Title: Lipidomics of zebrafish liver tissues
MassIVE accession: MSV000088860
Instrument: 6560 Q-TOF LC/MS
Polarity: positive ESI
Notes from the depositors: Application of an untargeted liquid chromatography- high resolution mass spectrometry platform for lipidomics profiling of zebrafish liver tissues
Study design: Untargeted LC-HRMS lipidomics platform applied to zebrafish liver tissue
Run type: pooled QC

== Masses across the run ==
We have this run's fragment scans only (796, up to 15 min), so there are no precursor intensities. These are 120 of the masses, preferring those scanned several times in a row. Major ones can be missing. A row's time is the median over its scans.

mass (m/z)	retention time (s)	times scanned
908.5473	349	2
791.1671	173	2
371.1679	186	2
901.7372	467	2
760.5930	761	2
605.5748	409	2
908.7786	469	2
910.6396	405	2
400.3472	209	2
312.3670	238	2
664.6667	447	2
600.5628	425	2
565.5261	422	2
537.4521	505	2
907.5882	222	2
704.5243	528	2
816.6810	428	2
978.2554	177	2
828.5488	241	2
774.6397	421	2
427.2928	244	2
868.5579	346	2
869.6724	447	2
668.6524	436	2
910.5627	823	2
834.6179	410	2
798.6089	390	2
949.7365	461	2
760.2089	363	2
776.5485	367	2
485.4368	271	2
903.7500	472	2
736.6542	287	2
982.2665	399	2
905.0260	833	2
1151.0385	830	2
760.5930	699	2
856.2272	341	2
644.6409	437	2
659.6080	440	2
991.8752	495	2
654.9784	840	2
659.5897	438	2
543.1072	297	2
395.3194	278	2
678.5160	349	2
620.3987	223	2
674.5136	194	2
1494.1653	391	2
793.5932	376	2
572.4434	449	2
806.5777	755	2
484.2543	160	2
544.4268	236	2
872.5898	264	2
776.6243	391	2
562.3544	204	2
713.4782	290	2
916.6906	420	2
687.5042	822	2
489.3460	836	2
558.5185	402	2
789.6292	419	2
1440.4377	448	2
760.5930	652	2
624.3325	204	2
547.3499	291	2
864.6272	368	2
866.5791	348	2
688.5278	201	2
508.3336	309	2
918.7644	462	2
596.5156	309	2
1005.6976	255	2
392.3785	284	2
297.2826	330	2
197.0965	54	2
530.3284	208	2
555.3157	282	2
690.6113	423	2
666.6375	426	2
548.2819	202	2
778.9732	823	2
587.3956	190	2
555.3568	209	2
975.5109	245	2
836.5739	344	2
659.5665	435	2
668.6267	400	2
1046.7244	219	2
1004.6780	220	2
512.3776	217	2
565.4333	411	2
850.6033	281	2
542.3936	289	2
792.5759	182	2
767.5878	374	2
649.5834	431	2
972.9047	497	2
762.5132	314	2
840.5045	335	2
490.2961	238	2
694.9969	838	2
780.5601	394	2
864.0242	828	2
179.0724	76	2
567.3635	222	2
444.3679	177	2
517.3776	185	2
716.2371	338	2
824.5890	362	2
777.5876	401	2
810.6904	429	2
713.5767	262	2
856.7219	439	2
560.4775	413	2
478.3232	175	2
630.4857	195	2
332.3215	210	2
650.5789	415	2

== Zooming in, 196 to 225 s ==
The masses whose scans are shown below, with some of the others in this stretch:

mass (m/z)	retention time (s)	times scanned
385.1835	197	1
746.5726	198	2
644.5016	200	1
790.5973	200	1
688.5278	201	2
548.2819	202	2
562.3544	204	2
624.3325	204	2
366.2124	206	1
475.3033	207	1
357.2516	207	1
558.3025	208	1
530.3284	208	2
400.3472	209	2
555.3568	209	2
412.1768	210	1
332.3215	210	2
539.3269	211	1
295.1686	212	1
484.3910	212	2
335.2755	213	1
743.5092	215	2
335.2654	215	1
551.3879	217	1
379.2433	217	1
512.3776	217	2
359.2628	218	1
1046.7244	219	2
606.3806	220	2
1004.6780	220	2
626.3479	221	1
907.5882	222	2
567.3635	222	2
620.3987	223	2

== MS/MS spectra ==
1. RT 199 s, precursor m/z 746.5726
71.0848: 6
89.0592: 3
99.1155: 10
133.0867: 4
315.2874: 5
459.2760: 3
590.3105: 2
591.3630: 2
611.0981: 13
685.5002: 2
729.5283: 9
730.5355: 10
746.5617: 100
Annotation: Tentative composition C37H80NO13+. A better scan would help confirm this.

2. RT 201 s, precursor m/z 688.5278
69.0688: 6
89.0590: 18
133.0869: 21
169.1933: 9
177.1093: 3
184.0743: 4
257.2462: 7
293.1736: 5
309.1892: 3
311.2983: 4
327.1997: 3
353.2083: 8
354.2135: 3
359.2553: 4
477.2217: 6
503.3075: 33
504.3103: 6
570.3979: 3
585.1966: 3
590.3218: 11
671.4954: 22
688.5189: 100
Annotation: Likely formula C34H70O12 ([M+NH4]+, ion C34H74NO12+).
Structure candidates for C34H70O12 [M+NH4]+, most likely first:
  CCCCCCCCCCCCOCCOCCOCCOCCOCCOCCOCCOCCOCCOCCOCCO: 20%
  other: 80%
Fragment ions:
  688.5189 C34H74NO12+ (precursor)
  671.4954 C34H71O12+ (NH3 lost)
  503.3075 C22H47O12+
  359.2553 C23H35O3+
  327.1997 C14H31O8+
  309.1892 C14H29O7+
  293.1736 C17H25O4+
  257.2462 C16H33O2+
  89.0590 C4H9O2+
  69.0688 C5H9+

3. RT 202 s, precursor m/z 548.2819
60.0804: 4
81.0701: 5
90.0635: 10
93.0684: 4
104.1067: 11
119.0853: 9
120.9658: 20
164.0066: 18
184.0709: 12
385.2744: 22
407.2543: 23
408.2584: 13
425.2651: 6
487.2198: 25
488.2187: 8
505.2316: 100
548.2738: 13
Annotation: A weak lead: LPE 22:6, C27H44NO7P, [M+Na]+.
Fragment ions:
  548.2738 C27H44NNaO7P+ (precursor)
  505.2316 C25H39NaO7P+ (C2H5N lost)
  488.2187 C24H36NNaO6P+ (C3H8O lost)
  487.2198 C25H37NaO6P+ (C2H7NO lost)
  407.2543 C25H36NaO3+
  385.2744 C25H37O3+
  119.0853 C9H11+
  104.1067 C5H14NO+
  81.0701 C6H9+
  60.0804 C3H10N+

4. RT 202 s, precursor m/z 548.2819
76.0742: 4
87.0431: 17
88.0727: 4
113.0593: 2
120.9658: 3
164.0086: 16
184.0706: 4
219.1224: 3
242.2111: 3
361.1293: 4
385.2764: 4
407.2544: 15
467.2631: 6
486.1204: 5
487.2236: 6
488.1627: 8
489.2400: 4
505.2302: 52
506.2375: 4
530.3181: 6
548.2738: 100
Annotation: A weak lead: LPE 22:6, C27H44NO7P, [M+Na]+.
Fragment ions:
  548.2738 C27H44NNaO7P+ (precursor)
  505.2302 C25H39NaO7P+ (C2H5N lost)
  487.2236 C25H37NaO6P+ (C2H7NO lost)
  407.2544 C25H36NaO3+
  242.2111 C14H28NO2+
  164.0086 C2H8NNaO4P+
  113.0593 C6H9O2+
  87.0431 C4H7O2+

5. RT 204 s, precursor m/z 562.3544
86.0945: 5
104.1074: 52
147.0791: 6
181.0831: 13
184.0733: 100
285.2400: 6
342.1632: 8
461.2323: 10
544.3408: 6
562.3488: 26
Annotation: Likely the lipid PC 20:2 (C28H52NO8P, [M+H]+).
Fragment ions:
  562.3488 C28H53NO8P+ (precursor)
  544.3408 C28H51NO7P+ (H2O lost)
  461.2323 C22H38O8P+
  184.0733 C5H15NO4P+
  104.1074 C5H14NO+

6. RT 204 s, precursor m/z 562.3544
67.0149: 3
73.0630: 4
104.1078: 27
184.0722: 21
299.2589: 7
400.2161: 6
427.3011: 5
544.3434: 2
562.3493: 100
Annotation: Likely the lipid PC 20:2 (C28H52NO8P, [M+H]+).
Fragment ions:
  562.3493 C28H53NO8P+ (precursor)
  299.2589 C18H35O3+
  184.0722 C5H15NO4P+
  104.1078 C5H14NO+

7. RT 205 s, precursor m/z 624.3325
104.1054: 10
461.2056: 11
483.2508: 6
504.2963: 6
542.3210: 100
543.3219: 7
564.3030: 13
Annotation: A weak lead: PC 22:4;O, C30H52NO9P, [M+Na]+.
Fragment ions:
  564.3030 C28H48NNaO7P+ (C2H4O2 lost)
  461.2056 C23H35NaO6P+

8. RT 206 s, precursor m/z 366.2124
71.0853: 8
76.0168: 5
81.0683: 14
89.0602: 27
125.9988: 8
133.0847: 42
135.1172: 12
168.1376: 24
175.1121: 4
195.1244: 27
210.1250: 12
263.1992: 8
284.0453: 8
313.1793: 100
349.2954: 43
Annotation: Low-mass fragments fit 135.1172 C10H15+, 89.0602 C4H9O2+, 71.0853 C5H11+.

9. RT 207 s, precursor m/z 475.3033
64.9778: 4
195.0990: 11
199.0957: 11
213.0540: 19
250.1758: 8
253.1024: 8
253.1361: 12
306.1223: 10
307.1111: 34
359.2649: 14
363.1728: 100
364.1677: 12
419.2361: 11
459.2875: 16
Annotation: Likely formula C28H43O4P ([M+H]+, ion C28H44O4P+). A better scan would help confirm this.
Structure candidates for C28H43O4P [M+H]+, most likely first:
  bis(2,4-ditert-butylphenyl) hydrogen phosphate, CC(C)(C)c1ccc(OP(=O)(O)Oc2ccc(C(C)(C)C)cc2C(C)(C)C)c(C(C)(C)C)c1: 29%
  bis(2,6-ditert-butylphenyl) hydrogen phosphate, CC(C)(C)c1cccc(C(C)(C)C)c1OP(=O)(O)Oc1c(C(C)(C)C)cccc1C(C)(C)C: 5%
  CC(C)(C)CC(C)(C)c1ccc(OP(=O)(O)Oc2ccc(C(C)(C)CC(C)(C)C)cc2)cc1: 3%
  other: 63%
Fragment ions:
  419.2361 C24H36O4P+ (C4H8 lost)
  363.1728 C20H28O4P+
  307.1111 C16H20O4P+

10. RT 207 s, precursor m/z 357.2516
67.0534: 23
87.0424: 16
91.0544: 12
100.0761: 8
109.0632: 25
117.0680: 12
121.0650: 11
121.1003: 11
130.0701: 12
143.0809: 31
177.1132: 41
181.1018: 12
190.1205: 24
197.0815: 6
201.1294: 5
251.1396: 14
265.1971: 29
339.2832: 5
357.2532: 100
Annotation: Low-mass fragments fit 143.0809 C6H11N2O2+, 121.1003 C9H13+, 121.0650 C8H9O+, 100.0761 C5H10NO+, 91.0544 C7H7+, 67.0534 C5H7+.

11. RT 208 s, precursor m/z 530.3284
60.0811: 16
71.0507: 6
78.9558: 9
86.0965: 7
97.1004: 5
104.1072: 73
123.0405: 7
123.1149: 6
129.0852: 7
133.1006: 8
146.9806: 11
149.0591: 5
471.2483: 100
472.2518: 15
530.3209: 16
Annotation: A weak lead: LPC 17:1, C25H50NO7P, [M+Na]+.
Fragment ions:
  530.3209 C25H50NNaO7P+ (precursor)
  471.2483 C22H41NaO7P+ (C3H9N lost)
  149.0591 C9H9O2+
  146.9806 C2H5NaO4P+
  133.1006 C10H13+
  123.0405 C5H8NaO2+
  104.1072 C5H14NO+
  97.1004 C7H13+
  86.0965 C5H12N+
  60.0811 C3H10N+

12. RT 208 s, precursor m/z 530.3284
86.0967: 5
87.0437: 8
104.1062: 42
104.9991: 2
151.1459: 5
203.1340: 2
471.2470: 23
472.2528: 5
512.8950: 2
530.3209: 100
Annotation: Likely the lipid LPC 17:1 (C25H50NO7P, [M+Na]+).
Fragment ions:
  530.3209 C25H50NNaO7P+ (precursor)
  471.2470 C22H41NaO7P+ (C3H9N lost)
  104.1062 C5H14NO+
  87.0437 C4H7O2+
  86.0967 C5H12N+

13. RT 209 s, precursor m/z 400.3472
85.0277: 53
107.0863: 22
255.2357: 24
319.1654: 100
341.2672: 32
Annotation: Tentative composition C23H46NO4+.

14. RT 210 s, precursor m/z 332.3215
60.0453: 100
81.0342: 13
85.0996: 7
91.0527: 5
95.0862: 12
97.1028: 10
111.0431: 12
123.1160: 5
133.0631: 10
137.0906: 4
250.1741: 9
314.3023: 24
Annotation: Low-mass fragments fit 123.1160 C9H15+, 95.0862 C7H11+, 81.0342 C5H5O+, 60.0453 C2H6NO+.

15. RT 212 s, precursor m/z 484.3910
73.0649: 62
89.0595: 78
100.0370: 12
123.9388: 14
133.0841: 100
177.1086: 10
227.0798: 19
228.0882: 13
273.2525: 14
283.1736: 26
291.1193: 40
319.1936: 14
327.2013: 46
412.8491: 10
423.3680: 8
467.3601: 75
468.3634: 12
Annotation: Tentative composition C24H54NO8+. A better scan would help confirm this.
Structure candidates for C24H50O8 [M+NH4]+, most likely first:
  CCCCCCCCCCOCCOCCOCCOCCOCCOCCOCCO: 29%
  CCCCCCCCCCC(O)COCCOCCOCCOCCOCCOCCO: 4%
  other: 67%
Fragment ions:
  467.3601 C24H51O8+ (NH3 lost)
  327.2013 C14H31O8+
  283.1736 C12H27O7+
  89.0595 C4H9O2+
  73.0649 C4H9O+

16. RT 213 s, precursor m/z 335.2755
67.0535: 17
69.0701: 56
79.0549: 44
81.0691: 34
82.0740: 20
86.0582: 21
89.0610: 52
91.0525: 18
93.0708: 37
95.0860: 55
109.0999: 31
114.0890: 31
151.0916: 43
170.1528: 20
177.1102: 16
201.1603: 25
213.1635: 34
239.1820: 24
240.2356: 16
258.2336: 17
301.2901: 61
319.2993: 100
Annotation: Low-mass fragments fit 95.0860 C7H11+, 93.0708 C7H9+, 81.0691 C6H9+, 79.0549 C6H7+, 69.0701 C5H9+, 67.0535 C5H7+.

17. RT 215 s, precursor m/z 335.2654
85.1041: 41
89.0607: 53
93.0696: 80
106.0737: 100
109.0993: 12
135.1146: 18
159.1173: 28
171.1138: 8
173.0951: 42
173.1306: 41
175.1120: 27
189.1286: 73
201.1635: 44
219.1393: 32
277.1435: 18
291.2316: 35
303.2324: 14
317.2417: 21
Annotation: Low-mass fragments fit 93.0696 C7H9+.

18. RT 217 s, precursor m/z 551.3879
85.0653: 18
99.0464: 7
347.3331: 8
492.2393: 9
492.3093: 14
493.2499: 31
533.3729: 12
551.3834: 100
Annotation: Precursor loses H2O to 533.3729, C3H9N to 492.3093. Low-mass fragments fit 85.0653 C5H9O+.

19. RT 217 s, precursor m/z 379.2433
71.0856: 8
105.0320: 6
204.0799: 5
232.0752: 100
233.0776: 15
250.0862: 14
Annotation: Likely Octocrylene, CCCCC(CC)COC(=O)C(C#N)=C(c1ccccc1)c1ccccc1 (C24H27NO2, [M+NH4]+). Some main peaks are unassigned, so the spectrum may be mixed.

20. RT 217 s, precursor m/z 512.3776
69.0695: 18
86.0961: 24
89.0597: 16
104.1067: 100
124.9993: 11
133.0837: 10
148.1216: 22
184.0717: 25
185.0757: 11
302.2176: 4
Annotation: Likely formula C25H54NO7P ([M+H]+, ion C25H55NO7P+). Class: Glycerophospholipids.
Fragment ions:
  124.9993 C2H6O4P+
  104.1067 C5H14NO+
  86.0961 C5H12N+
  69.0695 C5H9+

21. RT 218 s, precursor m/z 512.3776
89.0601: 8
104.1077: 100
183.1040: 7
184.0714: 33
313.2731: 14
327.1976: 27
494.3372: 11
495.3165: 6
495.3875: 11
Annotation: Likely formula C25H54NO7P ([M+H]+, ion C25H55NO7P+). Class: Glycerophospholipids. A better scan would help confirm this.
Fragment ions:
  313.2731 C19H37O3+
  104.1077 C5H14NO+

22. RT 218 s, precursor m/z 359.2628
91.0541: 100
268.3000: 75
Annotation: Tentative composition C23H35O3+. A better scan would help confirm this.
Fragment ions:
  91.0541 C7H7+

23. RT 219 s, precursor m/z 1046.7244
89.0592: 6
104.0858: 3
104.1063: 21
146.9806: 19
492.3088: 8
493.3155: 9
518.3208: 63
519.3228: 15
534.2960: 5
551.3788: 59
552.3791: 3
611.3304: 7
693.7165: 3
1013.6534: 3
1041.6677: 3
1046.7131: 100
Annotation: Low-mass fragments fit 104.1063 C5H14NO+, 89.0592 C4H9O2+.

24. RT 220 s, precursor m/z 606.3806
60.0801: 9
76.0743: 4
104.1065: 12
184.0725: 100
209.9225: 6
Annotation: Tentative composition C30H57NO9P+. Class: Glycerophospholipids.
Fragment ions:
  184.0725 C5H15NO4P+
  104.1065 C5H14NO+
  60.0801 C3H10N+

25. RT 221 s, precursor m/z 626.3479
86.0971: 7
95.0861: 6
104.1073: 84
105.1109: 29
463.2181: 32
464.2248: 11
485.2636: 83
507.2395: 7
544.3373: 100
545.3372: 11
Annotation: Low-mass fragments fit 104.1073 C5H14NO+, 95.0861 C7H11+, 86.0971 C5H12N+.

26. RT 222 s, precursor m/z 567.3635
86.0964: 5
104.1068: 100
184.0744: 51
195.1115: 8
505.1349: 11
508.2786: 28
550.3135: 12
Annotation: Low-mass fragments fit 104.1068 C5H14NO+, 86.0964 C5H12N+.

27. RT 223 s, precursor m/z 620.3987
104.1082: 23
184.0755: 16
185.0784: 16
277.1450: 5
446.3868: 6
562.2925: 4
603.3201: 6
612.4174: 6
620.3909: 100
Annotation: Tentative composition C31H59NO9P+.

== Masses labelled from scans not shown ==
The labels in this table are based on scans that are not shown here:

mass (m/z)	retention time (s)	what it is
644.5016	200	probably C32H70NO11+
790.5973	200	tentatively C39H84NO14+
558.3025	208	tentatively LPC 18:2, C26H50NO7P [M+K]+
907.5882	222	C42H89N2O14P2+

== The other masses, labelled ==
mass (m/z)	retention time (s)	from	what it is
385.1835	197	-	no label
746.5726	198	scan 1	tentatively C37H80NO13+
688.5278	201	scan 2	probably C34H70O12 [M+NH4]+
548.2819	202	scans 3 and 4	tentatively LPE 22:6, C27H44NO7P [M+Na]+
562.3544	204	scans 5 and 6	likely PC 20:2, C28H52NO8P [M+H]+
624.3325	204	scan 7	tentatively PC 22:4;O, C30H52NO9P [M+Na]+
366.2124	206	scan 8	no label
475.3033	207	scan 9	probably C28H43O4P [M+H]+
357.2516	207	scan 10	no label
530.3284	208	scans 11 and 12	likely LPC 17:1, C25H50NO7P [M+Na]+, often an added standard
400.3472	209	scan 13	tentatively C23H46NO4+
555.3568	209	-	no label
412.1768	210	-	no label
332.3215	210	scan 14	no label
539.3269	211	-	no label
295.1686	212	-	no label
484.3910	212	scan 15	tentatively C24H54NO8+
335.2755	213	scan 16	no label
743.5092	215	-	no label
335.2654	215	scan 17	no label
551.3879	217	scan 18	no label
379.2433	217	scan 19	likely Octocrylene, C24H27NO2 [M+NH4]+ (the spectrum may be mixed), usually a lab contaminant
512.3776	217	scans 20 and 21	probably C25H54NO7P [M+H]+
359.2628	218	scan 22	tentatively C23H35O3+
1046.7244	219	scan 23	no label
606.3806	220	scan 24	tentatively C30H57NO9P+
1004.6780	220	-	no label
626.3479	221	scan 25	no label
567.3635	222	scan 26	no label
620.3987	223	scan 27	tentatively C31H59NO9P+